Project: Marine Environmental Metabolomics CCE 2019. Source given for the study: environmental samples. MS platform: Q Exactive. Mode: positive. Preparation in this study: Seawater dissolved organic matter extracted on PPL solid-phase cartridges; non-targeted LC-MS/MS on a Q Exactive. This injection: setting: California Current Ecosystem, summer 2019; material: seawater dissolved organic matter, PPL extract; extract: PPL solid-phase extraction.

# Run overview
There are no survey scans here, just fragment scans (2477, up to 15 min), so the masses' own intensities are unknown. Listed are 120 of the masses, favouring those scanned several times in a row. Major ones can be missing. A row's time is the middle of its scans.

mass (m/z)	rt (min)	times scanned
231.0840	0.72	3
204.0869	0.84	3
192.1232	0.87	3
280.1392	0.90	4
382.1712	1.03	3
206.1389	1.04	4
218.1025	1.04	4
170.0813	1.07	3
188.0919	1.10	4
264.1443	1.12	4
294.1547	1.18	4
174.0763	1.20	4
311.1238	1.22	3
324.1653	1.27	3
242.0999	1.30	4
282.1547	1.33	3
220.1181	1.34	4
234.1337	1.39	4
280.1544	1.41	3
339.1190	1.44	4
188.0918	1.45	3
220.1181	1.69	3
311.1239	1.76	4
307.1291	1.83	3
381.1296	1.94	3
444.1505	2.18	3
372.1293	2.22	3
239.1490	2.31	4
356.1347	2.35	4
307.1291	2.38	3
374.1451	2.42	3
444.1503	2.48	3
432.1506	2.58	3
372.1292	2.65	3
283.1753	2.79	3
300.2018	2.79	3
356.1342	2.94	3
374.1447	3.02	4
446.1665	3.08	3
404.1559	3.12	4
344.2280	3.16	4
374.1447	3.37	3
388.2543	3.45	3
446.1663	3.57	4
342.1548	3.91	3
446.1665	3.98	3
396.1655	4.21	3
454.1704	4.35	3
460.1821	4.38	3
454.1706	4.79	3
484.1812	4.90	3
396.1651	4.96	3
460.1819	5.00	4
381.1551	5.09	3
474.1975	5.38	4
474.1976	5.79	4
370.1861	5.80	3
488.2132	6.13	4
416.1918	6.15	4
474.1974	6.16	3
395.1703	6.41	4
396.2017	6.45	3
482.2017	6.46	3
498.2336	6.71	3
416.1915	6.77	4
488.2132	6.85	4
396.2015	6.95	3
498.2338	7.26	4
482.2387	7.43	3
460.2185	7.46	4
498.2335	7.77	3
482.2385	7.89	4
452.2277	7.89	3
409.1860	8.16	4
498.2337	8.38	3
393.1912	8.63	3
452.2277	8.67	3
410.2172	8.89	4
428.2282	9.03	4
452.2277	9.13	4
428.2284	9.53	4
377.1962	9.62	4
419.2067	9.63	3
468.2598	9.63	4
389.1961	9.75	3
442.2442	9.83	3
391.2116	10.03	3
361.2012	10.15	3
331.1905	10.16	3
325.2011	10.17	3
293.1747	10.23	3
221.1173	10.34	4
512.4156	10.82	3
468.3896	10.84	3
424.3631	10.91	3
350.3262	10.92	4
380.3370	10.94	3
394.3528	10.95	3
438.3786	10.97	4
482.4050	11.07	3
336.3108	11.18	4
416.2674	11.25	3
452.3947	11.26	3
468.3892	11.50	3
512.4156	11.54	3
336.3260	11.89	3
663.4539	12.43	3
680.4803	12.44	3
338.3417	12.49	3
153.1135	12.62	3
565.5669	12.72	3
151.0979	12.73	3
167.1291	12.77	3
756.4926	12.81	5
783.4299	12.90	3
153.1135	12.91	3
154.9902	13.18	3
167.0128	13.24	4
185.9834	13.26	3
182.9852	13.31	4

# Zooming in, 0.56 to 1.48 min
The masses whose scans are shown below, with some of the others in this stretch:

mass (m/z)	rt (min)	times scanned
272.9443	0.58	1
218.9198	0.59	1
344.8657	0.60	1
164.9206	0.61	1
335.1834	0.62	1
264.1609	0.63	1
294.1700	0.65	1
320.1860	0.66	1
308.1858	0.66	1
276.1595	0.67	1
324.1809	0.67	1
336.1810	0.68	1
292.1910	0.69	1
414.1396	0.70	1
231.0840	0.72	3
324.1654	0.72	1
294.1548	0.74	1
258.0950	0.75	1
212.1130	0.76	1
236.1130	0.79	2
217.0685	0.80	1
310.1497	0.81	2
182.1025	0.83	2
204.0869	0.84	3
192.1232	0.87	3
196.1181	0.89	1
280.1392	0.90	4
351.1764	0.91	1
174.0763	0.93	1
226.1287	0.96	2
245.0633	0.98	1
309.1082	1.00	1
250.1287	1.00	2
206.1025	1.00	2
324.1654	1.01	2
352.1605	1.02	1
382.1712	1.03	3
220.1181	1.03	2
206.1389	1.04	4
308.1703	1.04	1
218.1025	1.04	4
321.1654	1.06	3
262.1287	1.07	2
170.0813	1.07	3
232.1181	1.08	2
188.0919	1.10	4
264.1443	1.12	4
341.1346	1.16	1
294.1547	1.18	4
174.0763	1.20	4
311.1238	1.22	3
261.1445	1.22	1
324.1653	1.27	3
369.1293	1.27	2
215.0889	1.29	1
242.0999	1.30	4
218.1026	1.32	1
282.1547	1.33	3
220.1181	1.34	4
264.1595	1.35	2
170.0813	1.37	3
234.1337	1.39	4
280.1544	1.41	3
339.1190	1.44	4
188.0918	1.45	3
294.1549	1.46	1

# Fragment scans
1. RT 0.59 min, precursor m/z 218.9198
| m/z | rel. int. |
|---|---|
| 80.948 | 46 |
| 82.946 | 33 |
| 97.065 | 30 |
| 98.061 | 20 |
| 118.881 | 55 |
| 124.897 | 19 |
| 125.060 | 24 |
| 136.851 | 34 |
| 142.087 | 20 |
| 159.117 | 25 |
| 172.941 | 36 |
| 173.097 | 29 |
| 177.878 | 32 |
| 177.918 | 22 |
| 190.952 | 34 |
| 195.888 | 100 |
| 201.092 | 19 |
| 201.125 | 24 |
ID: Unassigned.

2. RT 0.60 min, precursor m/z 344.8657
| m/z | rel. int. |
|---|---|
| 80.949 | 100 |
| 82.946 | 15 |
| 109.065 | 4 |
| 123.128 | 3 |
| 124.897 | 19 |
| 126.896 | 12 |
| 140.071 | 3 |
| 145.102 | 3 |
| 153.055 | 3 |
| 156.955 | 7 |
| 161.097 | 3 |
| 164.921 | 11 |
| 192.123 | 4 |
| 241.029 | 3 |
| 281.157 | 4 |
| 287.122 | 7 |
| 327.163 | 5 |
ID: Reads as inorganic or metal-containing ion. (p = 0.80)

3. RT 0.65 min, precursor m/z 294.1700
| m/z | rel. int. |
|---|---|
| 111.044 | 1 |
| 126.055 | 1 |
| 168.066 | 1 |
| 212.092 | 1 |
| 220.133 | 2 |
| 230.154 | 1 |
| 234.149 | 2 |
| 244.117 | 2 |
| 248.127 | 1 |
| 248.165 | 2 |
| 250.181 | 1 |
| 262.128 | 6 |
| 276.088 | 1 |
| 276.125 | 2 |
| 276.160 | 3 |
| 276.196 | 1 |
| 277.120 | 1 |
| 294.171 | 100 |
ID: Ion formula probably C16H24NO4+. (p = 0.54).
Peak formulas, by exact mass: m/z 111.044 C6H7O2+; m/z 126.055 C6H8NO2+; m/z 168.066 C8H10NO3+; m/z 212.092 C10H14NO4+ (loss of C6H10); m/z 220.133 C13H18NO2+ (loss of C3H6O2); m/z 230.154 C15H20NO+ (loss of CH2O2 + H2O); m/z 234.149 C14H20NO2+ (loss of C2H4O2); m/z 248.165 C15H22NO2+ (loss of CH2O2); m/z 250.181 C15H24NO2+ (loss of CO2); m/z 276.160 C16H22NO3+ (loss of H2O); m/z 294.171 precursor

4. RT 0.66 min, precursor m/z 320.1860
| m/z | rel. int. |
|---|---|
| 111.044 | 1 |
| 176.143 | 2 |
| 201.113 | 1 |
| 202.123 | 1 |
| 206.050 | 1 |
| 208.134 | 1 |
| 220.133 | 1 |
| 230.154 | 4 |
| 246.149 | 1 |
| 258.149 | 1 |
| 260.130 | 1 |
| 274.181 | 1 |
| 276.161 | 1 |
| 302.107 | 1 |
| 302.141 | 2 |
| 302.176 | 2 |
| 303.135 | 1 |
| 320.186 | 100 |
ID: Ion formula probably C18H26NO4+. (p = 0.85).
Peak formulas, by exact mass: m/z 111.044 C6H7O2+; m/z 176.143 C12H18N+; m/z 201.113 C10H17O4+; m/z 202.123 C13H16NO+; m/z 208.134 C12H18NO2+; m/z 230.154 C15H20NO+ (loss of C3H6O3); m/z 246.149 C15H20NO2+ (loss of C3H6O2); m/z 260.130 C15H18NO3+ (loss of C3H8O); m/z 274.181 C17H24NO2+ (loss of CH2O2); m/z 276.161 C16H22NO3+ (loss of C2H4O); m/z 302.176 C18H24NO3+ (loss of H2O); m/z 320.186 precursor

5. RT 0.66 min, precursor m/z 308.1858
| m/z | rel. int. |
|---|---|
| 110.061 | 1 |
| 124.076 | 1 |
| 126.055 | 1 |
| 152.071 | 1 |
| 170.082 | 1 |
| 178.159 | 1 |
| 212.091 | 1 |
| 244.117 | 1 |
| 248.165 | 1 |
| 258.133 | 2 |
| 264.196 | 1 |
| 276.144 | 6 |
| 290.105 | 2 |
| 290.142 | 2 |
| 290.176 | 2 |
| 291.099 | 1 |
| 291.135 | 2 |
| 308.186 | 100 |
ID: Ion formula probably C17H26NO4+. A better scan would help confirm this.

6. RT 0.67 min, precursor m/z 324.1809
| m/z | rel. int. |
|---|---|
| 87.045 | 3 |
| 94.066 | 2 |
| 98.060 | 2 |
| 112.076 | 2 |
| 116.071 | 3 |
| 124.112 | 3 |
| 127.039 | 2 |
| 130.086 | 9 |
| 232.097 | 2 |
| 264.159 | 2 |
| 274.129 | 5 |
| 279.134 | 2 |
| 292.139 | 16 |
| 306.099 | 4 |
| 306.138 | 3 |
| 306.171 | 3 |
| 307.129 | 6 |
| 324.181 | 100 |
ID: Ion formula probably C17H26NO5+. This ion alone may not settle the call.

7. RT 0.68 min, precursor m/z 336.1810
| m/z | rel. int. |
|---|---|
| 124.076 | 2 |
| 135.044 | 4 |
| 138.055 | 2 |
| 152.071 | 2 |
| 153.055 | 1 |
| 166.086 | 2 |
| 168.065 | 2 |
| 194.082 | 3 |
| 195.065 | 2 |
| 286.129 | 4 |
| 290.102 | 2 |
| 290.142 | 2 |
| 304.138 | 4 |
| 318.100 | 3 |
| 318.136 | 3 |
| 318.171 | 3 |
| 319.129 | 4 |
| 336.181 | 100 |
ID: Likely formula C18H25NO5 ([M+H]+, ion C18H26NO5+). (p = 0.80).
Peak formulas, by exact mass: m/z 124.076 C7H10NO+; m/z 135.044 C8H7O2+; m/z 138.055 C7H8NO2+; m/z 152.071 C8H10NO2+; m/z 153.055 C8H9O3+; m/z 166.086 C9H12NO2+; m/z 168.065 C8H10NO3+; m/z 194.082 C10H12NO3+; m/z 318.171 C18H24NO4+ (loss of H2O); m/z 336.181 precursor

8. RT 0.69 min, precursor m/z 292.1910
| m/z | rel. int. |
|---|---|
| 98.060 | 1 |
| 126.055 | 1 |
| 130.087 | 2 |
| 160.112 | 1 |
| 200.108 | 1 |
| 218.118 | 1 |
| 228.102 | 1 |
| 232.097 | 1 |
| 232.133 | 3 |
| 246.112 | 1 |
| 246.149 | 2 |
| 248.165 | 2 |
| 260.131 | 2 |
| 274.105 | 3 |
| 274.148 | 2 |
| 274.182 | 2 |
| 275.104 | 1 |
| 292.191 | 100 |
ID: Composition C17H26NO3+; not identified further. (p = 0.99).
Peak formulas, by exact mass: m/z 98.060 C5H8NO+; m/z 126.055 C6H8NO2+; m/z 130.087 C6H12NO2+; m/z 160.112 C11H14N+; m/z 218.118 C13H16NO2+ (loss of C4H10O); m/z 246.149 C15H20NO2+ (loss of C2H6O); m/z 248.165 C15H22NO2+ (loss of C2H4O); m/z 274.182 C17H24NO2+ (loss of H2O); m/z 292.191 precursor

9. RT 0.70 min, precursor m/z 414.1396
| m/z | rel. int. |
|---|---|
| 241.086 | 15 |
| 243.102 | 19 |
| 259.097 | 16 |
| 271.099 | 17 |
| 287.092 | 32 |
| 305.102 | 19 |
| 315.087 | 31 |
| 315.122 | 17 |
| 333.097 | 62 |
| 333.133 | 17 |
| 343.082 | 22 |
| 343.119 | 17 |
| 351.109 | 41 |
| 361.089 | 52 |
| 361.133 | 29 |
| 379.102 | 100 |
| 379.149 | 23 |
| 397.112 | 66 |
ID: Likely formula C18H20O10 ([M+NH4]+, ion C18H24NO10+).

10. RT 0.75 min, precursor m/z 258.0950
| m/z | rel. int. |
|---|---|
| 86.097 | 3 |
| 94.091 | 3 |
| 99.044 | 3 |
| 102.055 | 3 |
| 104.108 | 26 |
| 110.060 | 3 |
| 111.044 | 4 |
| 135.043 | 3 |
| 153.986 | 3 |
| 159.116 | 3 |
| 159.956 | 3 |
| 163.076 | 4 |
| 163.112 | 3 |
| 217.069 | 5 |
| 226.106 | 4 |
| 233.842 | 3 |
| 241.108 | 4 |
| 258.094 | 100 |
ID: Low-mass fragments fit 104.108 C5H14NO+, 102.055 C4H8NO2+, 99.044 C5H7O2+, 86.097 C5H12N+. Often a marker: 104.108 (choline); isomers are possible. Ranked ion formulas (unconfirmed): C15H16NOS+ 0.44.

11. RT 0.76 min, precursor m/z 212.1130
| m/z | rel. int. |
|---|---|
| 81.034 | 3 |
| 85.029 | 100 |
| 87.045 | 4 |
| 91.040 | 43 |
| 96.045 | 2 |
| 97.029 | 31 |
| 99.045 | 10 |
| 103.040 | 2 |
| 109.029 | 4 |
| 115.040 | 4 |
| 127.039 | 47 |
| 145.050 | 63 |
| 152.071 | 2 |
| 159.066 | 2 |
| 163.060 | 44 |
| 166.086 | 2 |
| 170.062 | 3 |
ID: Tentatively Methyl beta-galactoside, COC1OC(CO)C(O)C(O)C1O or a related isomer (C7H14O6, [M+NH4]+). (p = 0.51). Class: Organooxygen compounds.
Peak formulas, by exact mass: m/z 85.029 C4H5O2+; m/z 91.040 C3H7O3+; m/z 97.029 C5H5O2+; m/z 99.045 C5H7O2+; m/z 127.039 C6H7O3+; m/z 145.050 C6H9O4+; m/z 163.060 C6H11O5+

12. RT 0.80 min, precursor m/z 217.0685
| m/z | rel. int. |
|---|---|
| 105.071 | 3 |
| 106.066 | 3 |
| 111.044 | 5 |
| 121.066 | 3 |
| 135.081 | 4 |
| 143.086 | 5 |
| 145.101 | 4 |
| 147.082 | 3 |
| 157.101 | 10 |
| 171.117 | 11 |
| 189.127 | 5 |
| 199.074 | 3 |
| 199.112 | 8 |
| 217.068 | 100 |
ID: Comes out with scan 11, and together they fit one molecule, C7H14O6, as [M+NH4]+ there and [M+Na]+ here. The ion is then C7H14NaO6+.

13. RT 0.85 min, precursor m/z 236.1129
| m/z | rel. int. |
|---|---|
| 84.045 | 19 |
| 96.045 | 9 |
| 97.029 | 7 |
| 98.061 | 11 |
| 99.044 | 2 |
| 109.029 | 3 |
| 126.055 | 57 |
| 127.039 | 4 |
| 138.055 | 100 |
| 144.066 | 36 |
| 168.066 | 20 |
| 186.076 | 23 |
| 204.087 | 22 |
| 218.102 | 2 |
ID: Likely Methyl 2-acetamido-2-deoxy-glucopyranoside, COC1OC(CO)C(O)C(O)C1NC(C)=O or a close isomer (C9H17NO6, [M+H]+). (p = 0.78). Class: Organooxygen compounds.
Peak formulas, by exact mass: m/z 84.045 C4H6NO+; m/z 96.045 C5H6NO+; m/z 97.029 C5H5O2+; m/z 98.061 C5H8NO+; m/z 126.055 C6H8NO2+; m/z 138.055 C7H8NO2+; m/z 144.066 C6H10NO3+ (loss of C3H8O3); m/z 168.066 C8H10NO3+; m/z 186.076 C8H12NO4+; m/z 204.087 C8H14NO5+ (loss of CH4O)

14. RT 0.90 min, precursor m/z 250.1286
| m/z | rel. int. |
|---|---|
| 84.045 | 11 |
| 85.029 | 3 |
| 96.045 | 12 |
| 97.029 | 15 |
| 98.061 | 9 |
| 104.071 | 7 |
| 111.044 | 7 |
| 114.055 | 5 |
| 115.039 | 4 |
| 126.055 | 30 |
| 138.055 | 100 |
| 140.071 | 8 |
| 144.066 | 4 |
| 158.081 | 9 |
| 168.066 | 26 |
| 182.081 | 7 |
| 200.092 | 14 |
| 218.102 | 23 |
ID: Tentatively COC1OC(CO)C(OC)C(O)C1NC(C)=O or a related isomer (C10H19NO6, [M+H]+). (p = 0.50).
Peak formulas, by exact mass: m/z 84.045 C4H6NO+; m/z 96.045 C5H6NO+; m/z 97.029 C5H5O2+; m/z 98.061 C5H8NO+; m/z 104.071 C4H10NO2+; m/z 111.044 C6H7O2+; m/z 114.055 C5H8NO2+; m/z 126.055 C6H8NO2+; m/z 138.055 C7H8NO2+; m/z 140.071 C7H10NO2+; m/z 144.066 C6H10NO3+; m/z 158.081 C7H12NO3+ (loss of C3H8O3); m/z 168.066 C8H10NO3+; m/z 182.081 C9H12NO3+; m/z 200.092 C9H14NO4+; m/z 218.102 C9H16NO5+ (loss of CH4O)

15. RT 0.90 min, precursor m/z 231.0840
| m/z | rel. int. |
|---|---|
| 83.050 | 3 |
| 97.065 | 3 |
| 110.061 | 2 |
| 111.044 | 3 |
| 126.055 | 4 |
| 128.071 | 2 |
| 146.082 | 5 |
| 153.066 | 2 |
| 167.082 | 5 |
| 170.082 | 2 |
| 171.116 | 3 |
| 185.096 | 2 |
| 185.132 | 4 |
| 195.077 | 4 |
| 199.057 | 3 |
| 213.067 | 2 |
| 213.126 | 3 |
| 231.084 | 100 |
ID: Ion formula probably C8H16NaO6+.

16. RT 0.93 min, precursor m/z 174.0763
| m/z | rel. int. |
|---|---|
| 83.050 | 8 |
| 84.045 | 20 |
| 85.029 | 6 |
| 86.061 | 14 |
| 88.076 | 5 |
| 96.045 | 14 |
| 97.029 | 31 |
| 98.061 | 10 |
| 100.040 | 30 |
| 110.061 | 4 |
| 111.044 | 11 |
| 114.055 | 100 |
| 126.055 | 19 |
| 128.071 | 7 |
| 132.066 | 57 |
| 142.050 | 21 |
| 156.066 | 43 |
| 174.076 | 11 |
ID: Composition C7H12NO4+; not identified further. A better scan would help confirm this. (p = 0.97).
Peak formulas, by exact mass: m/z 83.050 C5H7O+ (loss of C2H5NO3); m/z 84.045 C4H6NO+ (loss of C3H6O3); m/z 85.029 C4H5O2+ (loss of C3H7NO2); m/z 86.061 C4H8NO+ (loss of C3H4O3); m/z 88.076 C4H10NO+ (loss of C3H2O3); m/z 96.045 C5H6NO+ (loss of C2H6O3); m/z 97.029 C5H5O2+ (loss of C2H7NO2); m/z 98.061 C5H8NO+ (loss of C2H4O3); m/z 100.040 C4H6NO2+ (loss of C3H6O2); m/z 110.061 C6H8NO+ (loss of CH2O2 + H2O); m/z 111.044 C6H7O2+ (loss of CH5NO2); m/z 114.055 C5H8NO2+ (loss of C2H4O2); m/z 126.055 C6H8NO2+ (loss of CH4O2); m/z 128.071 C6H10NO2+ (loss of CH2O2); m/z 132.066 C5H10NO3+ (loss of C2H2O); m/z 142.050 C6H8NO3+ (loss of CH4O); m/z 156.066 C7H10NO3+ (loss of H2O); m/z 174.076 precursor

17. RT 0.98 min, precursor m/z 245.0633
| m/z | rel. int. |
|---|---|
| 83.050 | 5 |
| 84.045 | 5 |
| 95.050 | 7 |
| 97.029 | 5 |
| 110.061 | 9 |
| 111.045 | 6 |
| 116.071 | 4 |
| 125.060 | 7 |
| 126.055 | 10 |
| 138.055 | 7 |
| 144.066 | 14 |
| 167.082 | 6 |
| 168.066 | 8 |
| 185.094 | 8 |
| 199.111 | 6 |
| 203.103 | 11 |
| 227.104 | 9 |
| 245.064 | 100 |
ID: Ion formula probably C8H14NaO7+. This ion alone may not settle the call.

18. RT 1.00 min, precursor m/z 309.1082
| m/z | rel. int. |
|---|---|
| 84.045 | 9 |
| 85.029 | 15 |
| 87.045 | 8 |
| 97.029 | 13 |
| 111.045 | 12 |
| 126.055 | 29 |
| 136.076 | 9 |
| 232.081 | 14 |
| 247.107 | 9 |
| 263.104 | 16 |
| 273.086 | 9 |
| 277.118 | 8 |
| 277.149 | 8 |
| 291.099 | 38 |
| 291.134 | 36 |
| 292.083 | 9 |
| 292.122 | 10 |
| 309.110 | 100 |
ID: Likely formula C14H16N2O6 ([M+H]+, ion C14H17N2O6+). (p = 0.83).
Peak formulas, by exact mass: m/z 84.045 C4H6NO+; m/z 85.029 C4H5O2+; m/z 87.045 C4H7O2+; m/z 97.029 C5H5O2+; m/z 111.045 C6H7O2+; m/z 126.055 C6H8NO2+; m/z 136.076 C8H10NO+; m/z 263.104 C13H15N2O4+ (loss of CH2O2); m/z 291.099 C14H15N2O5+ (loss of H2O); m/z 292.083 C14H14NO6+ (loss of NH3); m/z 309.110 precursor
Structure candidates for C14H16N2O6 [M+H]+, most likely first: 0.24 Indicaxanthin, O=C([O-])C1=CC(=CC=[N+]2CCCC2C(=O)O)CC(C(=O)O)N1; 0.76 something else

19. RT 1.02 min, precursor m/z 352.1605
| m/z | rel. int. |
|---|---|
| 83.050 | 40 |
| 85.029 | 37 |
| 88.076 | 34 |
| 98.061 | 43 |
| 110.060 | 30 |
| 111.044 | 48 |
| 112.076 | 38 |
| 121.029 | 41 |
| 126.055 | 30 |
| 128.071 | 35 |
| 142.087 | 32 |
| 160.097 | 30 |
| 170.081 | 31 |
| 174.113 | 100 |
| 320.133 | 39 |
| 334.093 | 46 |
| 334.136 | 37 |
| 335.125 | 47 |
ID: Low-mass fragments fit 160.097 C7H14NO3+, 142.087 C7H12NO2+, 128.071 C6H10NO2+, 126.055 C6H8NO2+, 112.076 C6H10NO+, 111.044 C6H7O2+, 110.060 C6H8NO+, 98.061 C5H8NO+, 88.076 C4H10NO+, 85.029 C4H5O2+, 83.050 C5H7O+.

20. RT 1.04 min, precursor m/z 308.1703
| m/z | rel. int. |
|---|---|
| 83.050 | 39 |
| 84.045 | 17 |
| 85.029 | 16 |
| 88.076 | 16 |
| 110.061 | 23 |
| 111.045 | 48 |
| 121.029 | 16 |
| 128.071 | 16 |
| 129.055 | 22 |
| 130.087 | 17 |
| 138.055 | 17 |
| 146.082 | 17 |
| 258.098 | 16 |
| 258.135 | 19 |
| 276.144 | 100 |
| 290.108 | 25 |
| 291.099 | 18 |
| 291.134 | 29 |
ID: Neutral losses: CH4O to 276.144. Ranked ion formulas (unconfirmed): C13H26NO7+ 0.71. Assuming C13H26NO7+: fragment formulas: 276.144 C12H22NO6+, 258.135 C12H20NO5+, 129.055 C6H9O3+, 121.029 C7H5O2+, 111.045 C6H7O2+, 85.029 C4H5O2+, 83.050 C5H7O+.

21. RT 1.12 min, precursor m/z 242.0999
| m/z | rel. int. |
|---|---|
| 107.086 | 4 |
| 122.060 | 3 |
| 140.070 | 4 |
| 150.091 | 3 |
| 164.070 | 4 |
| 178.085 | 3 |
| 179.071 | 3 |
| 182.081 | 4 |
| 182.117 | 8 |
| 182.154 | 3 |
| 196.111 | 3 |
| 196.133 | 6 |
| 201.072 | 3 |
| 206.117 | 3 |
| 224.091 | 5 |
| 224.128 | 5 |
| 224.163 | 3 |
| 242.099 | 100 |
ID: Neutral losses: H2O to 224.091, C2H4O2 to 182.081, CH2O2 + H2O to 178.085.

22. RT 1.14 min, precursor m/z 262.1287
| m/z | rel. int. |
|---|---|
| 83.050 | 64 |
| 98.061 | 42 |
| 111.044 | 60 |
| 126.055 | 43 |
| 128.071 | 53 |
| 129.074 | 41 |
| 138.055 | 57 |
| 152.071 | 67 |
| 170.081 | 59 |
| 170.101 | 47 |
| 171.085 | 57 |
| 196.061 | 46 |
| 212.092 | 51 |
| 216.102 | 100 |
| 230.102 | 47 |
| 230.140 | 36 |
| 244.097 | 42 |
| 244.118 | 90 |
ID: Likely formula C11H19NO6 ([M+H]+, ion C11H20NO6+). (p = 0.71).
Peak formulas, by exact mass: m/z 83.050 C5H7O+; m/z 98.061 C5H8NO+; m/z 111.044 C6H7O2+; m/z 126.055 C6H8NO2+; m/z 128.071 C6H10NO2+; m/z 138.055 C7H8NO2+; m/z 152.071 C8H10NO2+; m/z 170.081 C8H12NO3+ (loss of C3H8O3); m/z 196.061 C9H10NO4+; m/z 212.092 C10H14NO4+; m/z 230.102 C10H16NO5+ (loss of CH4O); m/z 244.118 C11H18NO5+ (loss of H2O)

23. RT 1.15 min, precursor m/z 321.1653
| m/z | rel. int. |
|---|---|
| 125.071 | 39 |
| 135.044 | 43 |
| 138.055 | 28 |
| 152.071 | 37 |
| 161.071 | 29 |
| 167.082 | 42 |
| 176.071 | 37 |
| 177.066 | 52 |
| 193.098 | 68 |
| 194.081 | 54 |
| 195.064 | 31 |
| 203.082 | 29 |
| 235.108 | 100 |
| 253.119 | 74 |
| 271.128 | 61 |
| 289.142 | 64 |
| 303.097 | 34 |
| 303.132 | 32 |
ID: Likely formula C13H24N2O7 ([M+H]+, ion C13H25N2O7+). (p = 0.89).
Peak formulas, by exact mass: m/z 125.071 C6H9N2O+; m/z 135.044 C8H7O2+; m/z 138.055 C7H8NO2+; m/z 152.071 C8H10NO2+; m/z 161.071 C9H9N2O+; m/z 167.082 C8H11N2O2+; m/z 176.071 C10H10NO2+; m/z 193.098 C10H13N2O2+; m/z 194.081 C10H12NO3+; m/z 203.082 C11H11N2O2+; m/z 235.108 C12H15N2O3+; m/z 253.119 C12H17N2O4+; m/z 303.132 C13H21NO7+•

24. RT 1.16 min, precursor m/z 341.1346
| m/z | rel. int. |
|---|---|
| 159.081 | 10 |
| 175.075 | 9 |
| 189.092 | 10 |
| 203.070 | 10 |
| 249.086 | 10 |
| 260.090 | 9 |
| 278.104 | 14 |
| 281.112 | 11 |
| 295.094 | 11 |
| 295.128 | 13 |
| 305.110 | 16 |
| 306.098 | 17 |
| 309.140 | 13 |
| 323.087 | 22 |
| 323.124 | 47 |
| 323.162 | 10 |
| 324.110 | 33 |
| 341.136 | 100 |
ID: Likely formula C15H20N2O7 ([M+H]+, ion C15H21N2O7+). (p = 0.84).
Peak formulas, by exact mass: m/z 159.081 C11H11O+; m/z 175.075 C11H11O2+; m/z 189.092 C12H13O2+; m/z 203.070 C12H11O3+; m/z 260.090 C11H16O7+•; m/z 278.104 C14H16NO5+ (loss of CH5NO2); m/z 295.094 C13H15N2O6+ (loss of C2H6O); m/z 306.098 C15H16NO6+ (loss of H2O + NH3); m/z 323.124 C15H19N2O6+ (loss of H2O); m/z 324.110 C15H18NO7+ (loss of NH3); m/z 341.136 precursor

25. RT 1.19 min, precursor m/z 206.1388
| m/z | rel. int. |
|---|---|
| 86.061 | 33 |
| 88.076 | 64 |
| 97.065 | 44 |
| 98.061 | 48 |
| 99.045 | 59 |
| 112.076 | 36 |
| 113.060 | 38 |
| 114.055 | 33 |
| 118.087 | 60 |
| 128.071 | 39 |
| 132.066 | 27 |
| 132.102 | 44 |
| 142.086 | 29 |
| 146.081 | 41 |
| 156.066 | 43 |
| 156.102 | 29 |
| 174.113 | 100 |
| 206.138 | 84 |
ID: Likely formula C9H19NO4 ([M+H]+, ion C9H20NO4+). (p = 0.88).
Peak formulas, by exact mass: m/z 86.061 C4H8NO+; m/z 88.076 C4H10NO+; m/z 97.065 C6H9O+; m/z 98.061 C5H8NO+; m/z 99.045 C5H7O2+; m/z 112.076 C6H10NO+; m/z 113.060 C6H9O2+; m/z 118.087 C5H12NO2+ (loss of C4H8O2); m/z 128.071 C6H10NO2+; m/z 132.066 C5H10NO3+ (loss of C4H10O); m/z 132.102 C6H14NO2+ (loss of C3H6O2); m/z 142.086 C7H12NO2+; m/z 146.081 C6H12NO3+ (loss of C3H8O); m/z 156.102 C8H14NO2+; m/z 174.113 C8H16NO3+ (loss of CH4O); m/z 206.138 precursor

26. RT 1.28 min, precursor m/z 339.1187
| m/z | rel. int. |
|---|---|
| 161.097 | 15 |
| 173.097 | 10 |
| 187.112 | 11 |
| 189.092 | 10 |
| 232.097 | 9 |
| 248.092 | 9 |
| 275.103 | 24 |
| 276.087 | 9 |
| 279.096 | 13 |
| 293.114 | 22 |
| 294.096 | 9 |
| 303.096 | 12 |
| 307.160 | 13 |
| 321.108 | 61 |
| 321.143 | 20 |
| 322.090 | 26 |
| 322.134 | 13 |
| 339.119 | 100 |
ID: Composition C15H19N2O7+; not identified further.

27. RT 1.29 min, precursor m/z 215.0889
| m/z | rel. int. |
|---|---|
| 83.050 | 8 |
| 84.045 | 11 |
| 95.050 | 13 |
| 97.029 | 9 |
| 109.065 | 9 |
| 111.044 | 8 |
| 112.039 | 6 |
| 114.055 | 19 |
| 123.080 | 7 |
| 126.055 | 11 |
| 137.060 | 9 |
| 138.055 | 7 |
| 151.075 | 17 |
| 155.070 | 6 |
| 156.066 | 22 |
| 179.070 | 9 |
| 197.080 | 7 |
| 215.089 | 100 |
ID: Ion formula probably C8H16NaO5+. A better scan would help confirm this.

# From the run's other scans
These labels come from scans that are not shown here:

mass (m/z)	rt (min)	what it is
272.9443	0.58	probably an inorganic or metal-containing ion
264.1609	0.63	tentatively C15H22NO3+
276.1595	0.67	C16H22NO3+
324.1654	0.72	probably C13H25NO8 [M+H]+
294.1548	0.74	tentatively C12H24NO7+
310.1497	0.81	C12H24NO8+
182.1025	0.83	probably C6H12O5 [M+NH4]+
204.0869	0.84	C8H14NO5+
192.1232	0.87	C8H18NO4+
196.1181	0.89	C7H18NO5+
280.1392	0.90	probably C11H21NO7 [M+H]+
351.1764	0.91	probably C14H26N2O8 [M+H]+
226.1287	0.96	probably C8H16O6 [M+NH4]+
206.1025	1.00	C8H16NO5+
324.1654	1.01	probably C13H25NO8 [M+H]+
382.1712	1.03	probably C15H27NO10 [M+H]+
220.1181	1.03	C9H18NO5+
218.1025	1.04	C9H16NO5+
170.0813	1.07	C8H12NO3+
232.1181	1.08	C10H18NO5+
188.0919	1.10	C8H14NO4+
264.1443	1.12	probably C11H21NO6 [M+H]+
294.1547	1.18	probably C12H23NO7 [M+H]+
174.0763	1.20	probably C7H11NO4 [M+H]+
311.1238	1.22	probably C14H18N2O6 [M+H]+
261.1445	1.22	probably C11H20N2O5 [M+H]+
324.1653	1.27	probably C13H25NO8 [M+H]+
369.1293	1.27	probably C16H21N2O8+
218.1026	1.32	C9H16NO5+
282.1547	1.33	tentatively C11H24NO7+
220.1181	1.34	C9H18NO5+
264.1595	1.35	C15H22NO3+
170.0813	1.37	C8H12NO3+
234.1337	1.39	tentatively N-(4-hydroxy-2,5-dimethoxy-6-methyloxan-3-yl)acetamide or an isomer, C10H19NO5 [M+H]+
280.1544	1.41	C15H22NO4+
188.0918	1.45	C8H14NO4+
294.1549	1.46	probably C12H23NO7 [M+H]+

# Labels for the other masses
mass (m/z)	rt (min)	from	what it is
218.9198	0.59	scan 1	no label
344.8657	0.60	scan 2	probably an inorganic or metal-containing ion
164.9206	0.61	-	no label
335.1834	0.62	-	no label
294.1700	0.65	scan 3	tentatively C16H24NO4+
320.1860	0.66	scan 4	tentatively C18H26NO4+
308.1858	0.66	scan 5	tentatively C17H26NO4+
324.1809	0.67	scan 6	tentatively C17H26NO5+
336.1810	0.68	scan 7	probably C18H25NO5 [M+H]+
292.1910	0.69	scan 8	C17H26NO3+
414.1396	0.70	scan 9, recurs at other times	probably C18H20O10 [M+NH4]+ (perhaps background, or a peak's tail)
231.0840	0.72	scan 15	tentatively C8H16NaO6+
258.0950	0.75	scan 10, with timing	probably [M+Na]+ of the molecule that gives 236.1130 (likely Methyl 2-acetamido-2-deoxy-glucopyranoside or an isomer)
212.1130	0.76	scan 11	tentatively Methyl beta-galactoside or an isomer, C7H14O6 [M+NH4]+
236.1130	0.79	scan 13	likely Methyl 2-acetamido-2-deoxy-glucopyranoside or an isomer, C9H17NO6 [M+H]+
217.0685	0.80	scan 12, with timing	probably [M+Na]+ of the molecule that gives 212.1130 (tentatively Methyl beta-galactoside or an isomer)
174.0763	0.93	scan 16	probably C7H12NO4+
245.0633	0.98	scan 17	tentatively C8H14NaO7+
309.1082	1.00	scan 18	probably C14H16N2O6 [M+H]+
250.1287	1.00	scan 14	tentatively COC1OC(CO)C(OC)C(O)C1NC(C)=O or an isomer, C10H19NO6 [M+H]+
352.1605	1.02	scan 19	no label
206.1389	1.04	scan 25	probably C9H19NO4 [M+H]+
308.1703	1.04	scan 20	no label
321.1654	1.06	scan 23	probably C13H24N2O7 [M+H]+
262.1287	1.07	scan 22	probably C11H19NO6 [M+H]+
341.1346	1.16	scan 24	probably C15H20N2O7 [M+H]+
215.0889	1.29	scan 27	tentatively C8H16NaO5+
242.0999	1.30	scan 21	no label
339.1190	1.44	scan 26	probably C15H19N2O7+

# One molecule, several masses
- At 0.76 min, 2 masses probably come from one molecule, tentatively Methyl beta-galactoside or an isomer (C7H14O6): 212.1130 [M+NH4]+ and 217.0685 [M+Na]+.
- At 0.79 min, 2 masses probably come from one molecule, likely Methyl 2-acetamido-2-deoxy-glucopyranoside or an isomer (C9H17NO6): 236.1130 [M+H]+ and 258.0950 [M+Na]+.